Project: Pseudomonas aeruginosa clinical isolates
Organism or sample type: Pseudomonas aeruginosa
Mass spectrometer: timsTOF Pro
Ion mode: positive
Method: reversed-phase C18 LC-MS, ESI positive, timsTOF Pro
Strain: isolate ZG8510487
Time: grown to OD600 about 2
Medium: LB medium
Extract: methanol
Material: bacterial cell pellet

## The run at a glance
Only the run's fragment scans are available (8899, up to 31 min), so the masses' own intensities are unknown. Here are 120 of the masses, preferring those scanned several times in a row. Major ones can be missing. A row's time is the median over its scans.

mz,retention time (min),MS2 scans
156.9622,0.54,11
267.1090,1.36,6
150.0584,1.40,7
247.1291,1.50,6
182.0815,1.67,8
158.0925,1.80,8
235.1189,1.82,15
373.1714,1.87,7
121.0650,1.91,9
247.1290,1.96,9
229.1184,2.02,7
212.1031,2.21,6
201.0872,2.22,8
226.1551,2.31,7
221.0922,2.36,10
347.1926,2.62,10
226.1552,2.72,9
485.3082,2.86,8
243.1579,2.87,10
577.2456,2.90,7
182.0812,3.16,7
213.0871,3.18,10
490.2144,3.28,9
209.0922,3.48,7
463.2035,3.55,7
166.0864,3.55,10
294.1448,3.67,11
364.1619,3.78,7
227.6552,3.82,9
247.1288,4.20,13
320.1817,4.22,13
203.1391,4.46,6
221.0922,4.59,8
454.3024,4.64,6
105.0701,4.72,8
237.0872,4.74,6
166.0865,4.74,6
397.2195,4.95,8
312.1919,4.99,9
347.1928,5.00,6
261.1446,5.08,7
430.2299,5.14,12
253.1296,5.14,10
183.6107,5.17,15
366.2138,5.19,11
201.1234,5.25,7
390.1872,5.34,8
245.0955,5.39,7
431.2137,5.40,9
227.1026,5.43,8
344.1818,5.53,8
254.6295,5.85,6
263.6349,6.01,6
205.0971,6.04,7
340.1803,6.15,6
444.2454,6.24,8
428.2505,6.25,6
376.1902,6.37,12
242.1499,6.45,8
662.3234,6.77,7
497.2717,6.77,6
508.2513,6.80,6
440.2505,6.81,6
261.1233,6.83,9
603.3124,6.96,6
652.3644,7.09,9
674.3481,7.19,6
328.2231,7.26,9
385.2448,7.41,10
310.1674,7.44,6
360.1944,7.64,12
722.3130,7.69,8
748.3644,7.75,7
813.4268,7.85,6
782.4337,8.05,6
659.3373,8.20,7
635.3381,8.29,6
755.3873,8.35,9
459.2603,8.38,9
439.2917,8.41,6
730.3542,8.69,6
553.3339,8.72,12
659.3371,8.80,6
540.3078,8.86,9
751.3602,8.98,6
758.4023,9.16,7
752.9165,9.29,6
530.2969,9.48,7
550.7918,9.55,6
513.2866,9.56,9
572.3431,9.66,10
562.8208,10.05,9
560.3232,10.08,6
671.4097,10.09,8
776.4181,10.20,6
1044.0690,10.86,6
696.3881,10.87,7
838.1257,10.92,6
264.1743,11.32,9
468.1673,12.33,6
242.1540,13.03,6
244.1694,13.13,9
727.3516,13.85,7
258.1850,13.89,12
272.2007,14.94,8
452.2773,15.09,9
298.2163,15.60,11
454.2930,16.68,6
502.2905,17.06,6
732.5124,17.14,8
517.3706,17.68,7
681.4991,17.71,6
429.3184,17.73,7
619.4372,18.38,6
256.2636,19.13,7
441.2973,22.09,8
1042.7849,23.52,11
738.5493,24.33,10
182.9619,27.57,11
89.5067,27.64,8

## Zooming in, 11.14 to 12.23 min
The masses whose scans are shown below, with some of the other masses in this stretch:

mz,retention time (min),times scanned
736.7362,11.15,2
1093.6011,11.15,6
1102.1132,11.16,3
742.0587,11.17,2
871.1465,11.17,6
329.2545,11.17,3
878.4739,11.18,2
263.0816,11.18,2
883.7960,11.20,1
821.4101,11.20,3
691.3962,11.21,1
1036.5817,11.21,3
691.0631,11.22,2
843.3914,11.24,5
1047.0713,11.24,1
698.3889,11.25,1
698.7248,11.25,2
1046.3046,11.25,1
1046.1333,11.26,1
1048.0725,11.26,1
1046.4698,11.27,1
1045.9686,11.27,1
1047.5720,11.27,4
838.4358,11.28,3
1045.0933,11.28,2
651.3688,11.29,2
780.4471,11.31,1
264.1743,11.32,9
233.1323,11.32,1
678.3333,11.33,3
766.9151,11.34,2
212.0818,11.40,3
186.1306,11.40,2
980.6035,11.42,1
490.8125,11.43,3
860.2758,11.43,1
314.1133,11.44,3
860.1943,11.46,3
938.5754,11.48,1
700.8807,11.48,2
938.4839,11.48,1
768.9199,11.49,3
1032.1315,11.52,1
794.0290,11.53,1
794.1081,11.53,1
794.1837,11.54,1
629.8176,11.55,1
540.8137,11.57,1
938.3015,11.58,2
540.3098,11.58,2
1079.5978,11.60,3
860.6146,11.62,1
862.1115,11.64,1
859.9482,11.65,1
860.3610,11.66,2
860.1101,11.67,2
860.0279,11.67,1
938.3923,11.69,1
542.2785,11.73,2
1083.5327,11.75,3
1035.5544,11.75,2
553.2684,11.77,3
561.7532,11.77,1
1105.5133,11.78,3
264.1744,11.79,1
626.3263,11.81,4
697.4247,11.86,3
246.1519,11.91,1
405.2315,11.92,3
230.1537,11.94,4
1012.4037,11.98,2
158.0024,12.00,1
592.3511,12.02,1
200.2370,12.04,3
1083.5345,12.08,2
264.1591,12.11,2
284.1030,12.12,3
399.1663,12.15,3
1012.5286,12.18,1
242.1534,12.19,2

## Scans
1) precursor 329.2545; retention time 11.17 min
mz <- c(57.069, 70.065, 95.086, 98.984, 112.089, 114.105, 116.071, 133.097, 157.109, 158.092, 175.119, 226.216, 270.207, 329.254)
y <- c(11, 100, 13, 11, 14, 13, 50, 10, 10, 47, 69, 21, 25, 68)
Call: [M+H]+ of C16H32N4O3. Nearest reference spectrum C10:0 N-Acyl Arginine, CCCCCCCCCC(=O)NC(CCCN=C(N)N)C(=O)O; the fit is partial, so an isomer is as likely.
Fragment ions: 329.254: C16H33N4O3+ (precursor); 270.207: C15H28NO3+ (CH5N3 lost); 175.119: C6H15N4O2+; 158.092: C6H12N3O2+; 157.109: C6H13N4O+; 133.097: C5H13N2O2+; 116.071: C5H10NO2+; 95.086: C7H11+; 70.065: C4H8N+; 57.069: C4H9+

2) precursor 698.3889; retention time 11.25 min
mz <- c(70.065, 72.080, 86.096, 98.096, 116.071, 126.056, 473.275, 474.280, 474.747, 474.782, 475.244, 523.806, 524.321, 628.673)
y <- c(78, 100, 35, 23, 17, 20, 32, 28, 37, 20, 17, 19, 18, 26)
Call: Fragments with one fitting formula: 116.071 C5H10NO2+, 98.096 C6H12N+, 86.096 C5H12N+, 70.065 C4H8N+.

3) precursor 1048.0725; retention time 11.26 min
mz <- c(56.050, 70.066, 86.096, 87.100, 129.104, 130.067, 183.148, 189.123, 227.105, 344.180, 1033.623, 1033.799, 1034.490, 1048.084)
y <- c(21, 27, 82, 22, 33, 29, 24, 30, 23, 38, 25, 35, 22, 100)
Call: Fragments with one fitting formula: 86.096 C5H12N+, 70.066 C4H8N+, 56.050 C3H6N+.

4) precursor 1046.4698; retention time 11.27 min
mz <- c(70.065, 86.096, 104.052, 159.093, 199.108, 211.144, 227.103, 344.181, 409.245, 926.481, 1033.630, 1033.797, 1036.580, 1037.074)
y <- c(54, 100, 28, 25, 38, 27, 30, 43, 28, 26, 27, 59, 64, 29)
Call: Fragments with one fitting formula: 86.096 C5H12N+, 70.065 C4H8N+.

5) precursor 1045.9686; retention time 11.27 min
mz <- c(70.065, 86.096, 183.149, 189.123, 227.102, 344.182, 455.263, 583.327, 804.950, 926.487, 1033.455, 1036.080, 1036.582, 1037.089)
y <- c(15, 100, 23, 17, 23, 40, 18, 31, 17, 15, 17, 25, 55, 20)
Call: Fragments with one fitting formula: 86.096 C5H12N+, 70.065 C4H8N+.

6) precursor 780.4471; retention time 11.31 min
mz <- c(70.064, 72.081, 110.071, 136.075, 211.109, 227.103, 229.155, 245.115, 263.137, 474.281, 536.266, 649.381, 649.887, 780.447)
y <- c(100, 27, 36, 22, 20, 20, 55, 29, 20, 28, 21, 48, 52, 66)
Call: Fragments with one fitting formula: 110.071 C5H8N3+, 72.081 C4H10N+.

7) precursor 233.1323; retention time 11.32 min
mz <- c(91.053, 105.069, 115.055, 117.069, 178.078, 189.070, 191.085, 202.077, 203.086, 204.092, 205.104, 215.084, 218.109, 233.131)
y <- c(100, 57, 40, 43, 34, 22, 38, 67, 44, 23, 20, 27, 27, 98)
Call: Composition C18H17+; not identified further.
Fragment ions: 233.131: C18H17+ (precursor); 218.109: C17H14+•; 203.086: C16H11+ (C2H6 lost); 191.085: C15H11+ (C3H6 lost); 189.070: C15H9+ (C3H8 lost); 178.078: C14H10+•; 115.055: C9H7+; 105.069: C8H9+; 91.053: C7H7+

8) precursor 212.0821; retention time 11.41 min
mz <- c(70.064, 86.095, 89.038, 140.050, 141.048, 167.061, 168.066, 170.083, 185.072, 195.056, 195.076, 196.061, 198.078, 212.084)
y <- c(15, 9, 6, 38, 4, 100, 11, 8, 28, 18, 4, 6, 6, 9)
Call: Ion C12H10N3O+, likely [M+H]+ of C12H9N3O; structure open.
Fragment ions: 212.084: C12H10N3O+ (precursor); 195.056: C12H7N2O+ (NH3 lost); 185.072: C11H9N2O+ (HCN lost); 167.061: C11H7N2+ (CH3NO lost); 140.050: C10H6N+ (C2H4N2O lost); 89.038: C7H5+

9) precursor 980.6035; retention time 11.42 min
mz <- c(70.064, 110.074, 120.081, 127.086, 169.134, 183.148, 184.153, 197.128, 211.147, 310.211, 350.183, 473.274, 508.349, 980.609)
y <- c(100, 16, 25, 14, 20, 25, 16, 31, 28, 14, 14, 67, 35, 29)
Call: Fragments with one fitting formula: 169.134 C9H17N2O+, 120.081 C8H10N+.

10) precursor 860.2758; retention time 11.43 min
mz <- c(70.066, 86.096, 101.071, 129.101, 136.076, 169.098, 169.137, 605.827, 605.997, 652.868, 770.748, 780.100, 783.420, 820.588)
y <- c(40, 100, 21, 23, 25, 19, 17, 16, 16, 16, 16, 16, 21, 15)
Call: Fragments with one fitting formula: 101.071 C4H9N2O+, 86.096 C5H12N+, 70.066 C4H8N+.

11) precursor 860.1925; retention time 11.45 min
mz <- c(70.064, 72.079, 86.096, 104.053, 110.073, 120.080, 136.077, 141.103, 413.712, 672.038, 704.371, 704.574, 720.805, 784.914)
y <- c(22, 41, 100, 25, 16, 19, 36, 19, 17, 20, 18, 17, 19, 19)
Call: Fragments with one fitting formula: 141.103 C7H13N2O+, 86.096 C5H12N+, 70.064 C4H8N+.

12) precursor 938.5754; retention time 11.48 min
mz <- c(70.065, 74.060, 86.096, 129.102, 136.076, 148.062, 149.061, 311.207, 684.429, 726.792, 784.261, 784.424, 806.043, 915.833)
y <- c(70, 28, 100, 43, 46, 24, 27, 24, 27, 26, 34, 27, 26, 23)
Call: Fragments with one fitting formula: 136.076 C8H10NO+, 129.102 C6H13N2O+, 86.096 C5H12N+, 74.060 C3H8NO+, 70.065 C4H8N+.

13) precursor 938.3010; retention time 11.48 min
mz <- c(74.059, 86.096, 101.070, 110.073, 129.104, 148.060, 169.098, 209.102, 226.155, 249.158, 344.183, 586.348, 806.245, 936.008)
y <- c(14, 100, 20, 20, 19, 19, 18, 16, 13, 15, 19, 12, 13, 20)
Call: Fragments with one fitting formula: 86.096 C5H12N+.

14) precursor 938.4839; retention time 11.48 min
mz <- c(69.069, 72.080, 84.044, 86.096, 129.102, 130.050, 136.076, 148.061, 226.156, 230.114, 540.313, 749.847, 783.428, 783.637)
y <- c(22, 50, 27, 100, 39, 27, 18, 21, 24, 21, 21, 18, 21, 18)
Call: Fragments with one fitting formula: 136.076 C8H10NO+, 130.050 C5H8NO3+, 86.096 C5H12N+, 84.044 C4H6NO+, 69.069 C5H9+.

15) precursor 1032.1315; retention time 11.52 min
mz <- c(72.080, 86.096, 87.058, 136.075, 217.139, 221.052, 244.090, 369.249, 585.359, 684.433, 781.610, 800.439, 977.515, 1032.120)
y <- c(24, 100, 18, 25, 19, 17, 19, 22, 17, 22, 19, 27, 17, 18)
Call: Fragments with one fitting formula: 86.096 C5H12N+.

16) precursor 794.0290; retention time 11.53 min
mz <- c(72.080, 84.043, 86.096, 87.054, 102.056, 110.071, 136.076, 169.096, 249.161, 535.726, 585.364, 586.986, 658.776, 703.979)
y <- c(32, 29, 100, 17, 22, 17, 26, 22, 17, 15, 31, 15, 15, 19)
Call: Fragments with one fitting formula: 136.076 C8H10NO+, 110.071 C5H8N3+, 102.056 C4H8NO2+, 86.096 C5H12N+.

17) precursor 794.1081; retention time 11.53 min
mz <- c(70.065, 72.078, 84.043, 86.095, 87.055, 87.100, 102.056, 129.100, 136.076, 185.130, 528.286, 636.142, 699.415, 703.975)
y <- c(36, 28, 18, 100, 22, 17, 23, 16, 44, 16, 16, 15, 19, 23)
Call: Fragments with one fitting formula: 136.076 C8H10NO+, 102.056 C4H8NO2+, 87.055 C3H7N2O+, 70.065 C4H8N+.

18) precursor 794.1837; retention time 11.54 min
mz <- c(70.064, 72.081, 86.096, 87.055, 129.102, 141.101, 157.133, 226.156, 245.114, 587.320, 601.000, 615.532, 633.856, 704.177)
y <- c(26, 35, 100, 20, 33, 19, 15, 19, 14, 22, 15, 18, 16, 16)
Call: Fragments with one fitting formula: 87.055 C3H7N2O+, 86.096 C5H12N+, 72.081 C4H10N+.

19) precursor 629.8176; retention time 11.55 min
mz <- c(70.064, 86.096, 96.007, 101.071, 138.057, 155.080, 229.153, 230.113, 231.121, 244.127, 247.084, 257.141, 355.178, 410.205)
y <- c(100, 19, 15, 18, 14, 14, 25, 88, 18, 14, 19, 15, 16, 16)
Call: Fragments with one fitting formula: 101.071 C4H9N2O+.

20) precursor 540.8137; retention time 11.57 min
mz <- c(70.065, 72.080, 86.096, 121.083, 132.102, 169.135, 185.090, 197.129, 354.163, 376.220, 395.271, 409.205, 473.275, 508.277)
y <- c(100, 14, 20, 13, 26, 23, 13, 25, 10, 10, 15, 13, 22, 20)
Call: Fragments with one fitting formula: 132.102 C6H14NO2+, 72.080 C4H10N+, 70.065 C4H8N+.

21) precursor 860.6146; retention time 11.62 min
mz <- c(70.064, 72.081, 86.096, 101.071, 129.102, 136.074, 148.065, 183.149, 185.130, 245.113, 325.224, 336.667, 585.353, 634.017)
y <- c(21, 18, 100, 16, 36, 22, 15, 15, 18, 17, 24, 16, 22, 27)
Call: Fragments with one fitting formula: 129.102 C6H13N2O+, 101.071 C4H9N2O+, 86.096 C5H12N+, 72.081 C4H10N+.

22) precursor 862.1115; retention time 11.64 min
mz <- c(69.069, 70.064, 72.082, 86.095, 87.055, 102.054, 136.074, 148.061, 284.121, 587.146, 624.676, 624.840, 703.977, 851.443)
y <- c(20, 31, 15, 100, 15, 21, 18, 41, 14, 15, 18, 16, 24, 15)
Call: Fragments with one fitting formula: 148.061 C5H10NO4+, 87.055 C3H7N2O+.

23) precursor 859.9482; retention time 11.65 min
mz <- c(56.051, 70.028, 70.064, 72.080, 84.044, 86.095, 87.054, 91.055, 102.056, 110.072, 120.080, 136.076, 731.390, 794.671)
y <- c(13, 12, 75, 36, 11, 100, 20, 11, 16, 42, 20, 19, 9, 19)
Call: Fragments with one fitting formula: 136.076 C8H10NO+, 102.056 C4H8NO2+, 91.055 C7H7+, 84.044 C4H6NO+, 72.080 C4H10N+.

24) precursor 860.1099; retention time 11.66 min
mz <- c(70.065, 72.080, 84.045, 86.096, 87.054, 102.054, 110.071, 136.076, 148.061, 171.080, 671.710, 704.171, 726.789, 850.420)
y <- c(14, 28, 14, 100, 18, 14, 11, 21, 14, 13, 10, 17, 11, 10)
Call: Fragments with one fitting formula: 136.076 C8H10NO+, 110.071 C5H8N3+, 102.054 C4H8NO2+, 84.045 C4H6NO+, 70.065 C4H8N+.

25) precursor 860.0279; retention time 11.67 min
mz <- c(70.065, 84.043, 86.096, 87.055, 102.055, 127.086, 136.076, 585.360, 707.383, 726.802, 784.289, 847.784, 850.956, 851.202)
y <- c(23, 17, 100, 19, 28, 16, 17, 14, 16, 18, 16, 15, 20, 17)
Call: Fragments with one fitting formula: 136.076 C8H10NO+, 102.055 C4H8NO2+, 87.055 C3H7N2O+, 86.096 C5H12N+, 70.065 C4H8N+.

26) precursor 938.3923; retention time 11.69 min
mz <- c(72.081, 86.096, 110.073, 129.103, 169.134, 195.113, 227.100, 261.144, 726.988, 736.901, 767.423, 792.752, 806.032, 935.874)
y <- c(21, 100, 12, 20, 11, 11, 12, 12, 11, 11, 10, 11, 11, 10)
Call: Fragments with one fitting formula: 169.134 C9H17N2O+, 129.103 C6H13N2O+, 86.096 C5H12N+, 72.081 C4H10N+.

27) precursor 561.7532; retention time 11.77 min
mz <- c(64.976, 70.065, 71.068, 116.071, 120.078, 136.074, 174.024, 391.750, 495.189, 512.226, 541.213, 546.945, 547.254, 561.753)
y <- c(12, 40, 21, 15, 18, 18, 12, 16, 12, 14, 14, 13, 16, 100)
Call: Fragments with one fitting formula: 116.071 C5H10NO2+, 70.065 C4H8N+.

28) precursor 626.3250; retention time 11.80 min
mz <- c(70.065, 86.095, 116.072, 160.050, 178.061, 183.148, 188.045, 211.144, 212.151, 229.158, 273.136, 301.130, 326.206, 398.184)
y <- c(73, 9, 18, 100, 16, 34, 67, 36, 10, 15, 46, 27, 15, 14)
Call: Fragments with one fitting formula: 70.065 C4H8N+.

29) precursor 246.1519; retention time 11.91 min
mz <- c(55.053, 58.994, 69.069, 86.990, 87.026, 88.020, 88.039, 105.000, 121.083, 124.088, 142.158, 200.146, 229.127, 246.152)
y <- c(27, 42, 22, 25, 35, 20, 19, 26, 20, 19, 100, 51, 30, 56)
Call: Composition C12H24NO2S+; not identified further. A better scan would help confirm this.

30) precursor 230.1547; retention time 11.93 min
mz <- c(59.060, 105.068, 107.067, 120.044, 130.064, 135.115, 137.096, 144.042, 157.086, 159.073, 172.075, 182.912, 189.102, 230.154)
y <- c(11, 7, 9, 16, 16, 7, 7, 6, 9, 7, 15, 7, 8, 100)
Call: Composition C15H20NO+; not identified further. A better scan would help confirm this.

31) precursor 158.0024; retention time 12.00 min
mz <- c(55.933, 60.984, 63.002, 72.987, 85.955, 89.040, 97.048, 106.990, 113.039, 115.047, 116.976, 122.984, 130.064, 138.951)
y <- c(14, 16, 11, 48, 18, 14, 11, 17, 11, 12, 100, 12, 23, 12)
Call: Likely inorganic or metal-containing ion. A better scan would help confirm this.

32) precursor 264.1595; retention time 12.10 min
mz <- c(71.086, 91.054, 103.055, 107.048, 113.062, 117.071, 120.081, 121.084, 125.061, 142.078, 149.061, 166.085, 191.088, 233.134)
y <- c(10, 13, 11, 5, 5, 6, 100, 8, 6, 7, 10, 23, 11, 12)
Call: Ion C15H22NO3+, likely [M+H]+ of C15H21NO3; structure open. Class: Carboxylic acids and derivatives.
Possible structures for C15H21NO3 [M+H]+ (probability): Phe-C6:0, CCCCCC(=O)NC(Cc1ccccc1)C(=O)O, p=0.22; 2-(4-methylpentanoylamino)-3-phenylpropanoic acid, CC(C)CCC(=O)NC(Cc1ccccc1)C(=O)O, p=0.15; other, p=0.63
Fragment ions: 125.061: C7H9O2+; 120.081: C8H10N+; 117.071: C9H9+; 107.048: C7H7O+; 103.055: C8H7+; 91.054: C7H7+; 71.086: C5H11+

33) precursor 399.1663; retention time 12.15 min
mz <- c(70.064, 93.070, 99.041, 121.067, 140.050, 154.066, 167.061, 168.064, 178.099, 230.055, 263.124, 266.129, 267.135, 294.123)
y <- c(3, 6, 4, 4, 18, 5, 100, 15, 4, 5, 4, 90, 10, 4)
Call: Ion C20H23N4O5+, likely [M+H]+ of C20H22N4O5; structure open.
Possible structures for C20H22N4O5 [M+H]+ (probability): CC(C)C(NC(=O)c1cc2c(cn1)[nH]c1ccccc12)C(=O)NC(CO)C(=O)O (in silico), p=0.21; other, p=0.79
Fragment ions: 266.129: C16H16N3O+; 167.061: C11H7N2+; 154.066: C11H8N+; 140.050: C10H6N+; 93.070: C7H9+

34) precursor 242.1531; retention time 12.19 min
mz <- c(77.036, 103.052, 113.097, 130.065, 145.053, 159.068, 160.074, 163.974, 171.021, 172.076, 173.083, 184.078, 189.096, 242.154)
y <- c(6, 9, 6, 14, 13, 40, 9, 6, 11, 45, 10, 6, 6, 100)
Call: Composition C16H20NO+; not identified further. Class: Quinolines and derivatives.
Fragment ions: 242.154: C16H20NO+ (precursor); 173.083: C11H11NO+•; 172.076: C11H10NO+ (C5H10 lost); 159.068: C10H9NO+•; 145.053: C9H7NO+•; 130.065: C9H8N+; 113.097: C7H13O+

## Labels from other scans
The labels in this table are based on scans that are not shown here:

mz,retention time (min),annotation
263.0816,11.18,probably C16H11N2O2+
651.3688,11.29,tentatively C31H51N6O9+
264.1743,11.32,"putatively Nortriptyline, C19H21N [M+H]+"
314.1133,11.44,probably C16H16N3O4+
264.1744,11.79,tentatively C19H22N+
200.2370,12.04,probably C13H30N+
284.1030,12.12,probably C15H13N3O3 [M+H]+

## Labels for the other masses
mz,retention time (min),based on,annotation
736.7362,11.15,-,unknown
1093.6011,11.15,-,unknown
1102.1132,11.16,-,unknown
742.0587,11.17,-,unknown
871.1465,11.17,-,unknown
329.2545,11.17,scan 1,"tentatively C10:0 N-Acyl Arginine or an isomer, C16H32N4O3 [M+H]+"
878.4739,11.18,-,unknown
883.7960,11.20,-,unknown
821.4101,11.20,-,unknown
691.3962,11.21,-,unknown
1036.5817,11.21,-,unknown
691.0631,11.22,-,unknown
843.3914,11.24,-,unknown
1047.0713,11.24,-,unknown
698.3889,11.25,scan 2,unknown
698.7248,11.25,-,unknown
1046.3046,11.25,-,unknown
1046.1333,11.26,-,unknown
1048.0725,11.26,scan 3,unknown
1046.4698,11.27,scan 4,unknown
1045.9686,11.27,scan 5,unknown
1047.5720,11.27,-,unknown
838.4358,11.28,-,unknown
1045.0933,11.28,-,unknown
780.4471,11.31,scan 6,unknown
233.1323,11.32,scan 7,C18H17+
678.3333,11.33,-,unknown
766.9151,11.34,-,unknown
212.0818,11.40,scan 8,probably C12H9N3O [M+H]+
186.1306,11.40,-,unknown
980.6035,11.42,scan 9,unknown
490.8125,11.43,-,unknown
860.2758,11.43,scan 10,unknown
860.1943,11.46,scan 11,unknown
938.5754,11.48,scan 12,unknown
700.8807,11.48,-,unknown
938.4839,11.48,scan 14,unknown
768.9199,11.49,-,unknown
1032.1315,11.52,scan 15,unknown
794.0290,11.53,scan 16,unknown
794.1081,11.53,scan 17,unknown
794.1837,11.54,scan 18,unknown
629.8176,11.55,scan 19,unknown
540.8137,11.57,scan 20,unknown
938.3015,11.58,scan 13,unknown
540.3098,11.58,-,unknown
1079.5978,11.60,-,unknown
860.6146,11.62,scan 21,unknown
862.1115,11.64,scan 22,unknown
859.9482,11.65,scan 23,unknown
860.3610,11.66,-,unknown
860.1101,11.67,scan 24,unknown
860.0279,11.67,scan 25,unknown
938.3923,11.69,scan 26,unknown
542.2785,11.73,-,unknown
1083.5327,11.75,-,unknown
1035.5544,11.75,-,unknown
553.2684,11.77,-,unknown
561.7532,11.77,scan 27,unknown
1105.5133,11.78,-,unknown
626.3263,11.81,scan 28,unknown
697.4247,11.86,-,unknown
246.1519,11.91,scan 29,probably C12H24NO2S+
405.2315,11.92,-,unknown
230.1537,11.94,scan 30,probably C15H20NO+
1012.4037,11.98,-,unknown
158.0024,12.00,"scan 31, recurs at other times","probably an inorganic or metal-containing ion (perhaps background, or a peak's tail)"
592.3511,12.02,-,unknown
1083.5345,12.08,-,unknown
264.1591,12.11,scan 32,probably C15H21NO3 [M+H]+
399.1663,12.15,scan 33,probably C20H22N4O5 [M+H]+
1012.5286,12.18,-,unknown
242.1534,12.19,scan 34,C16H20NO+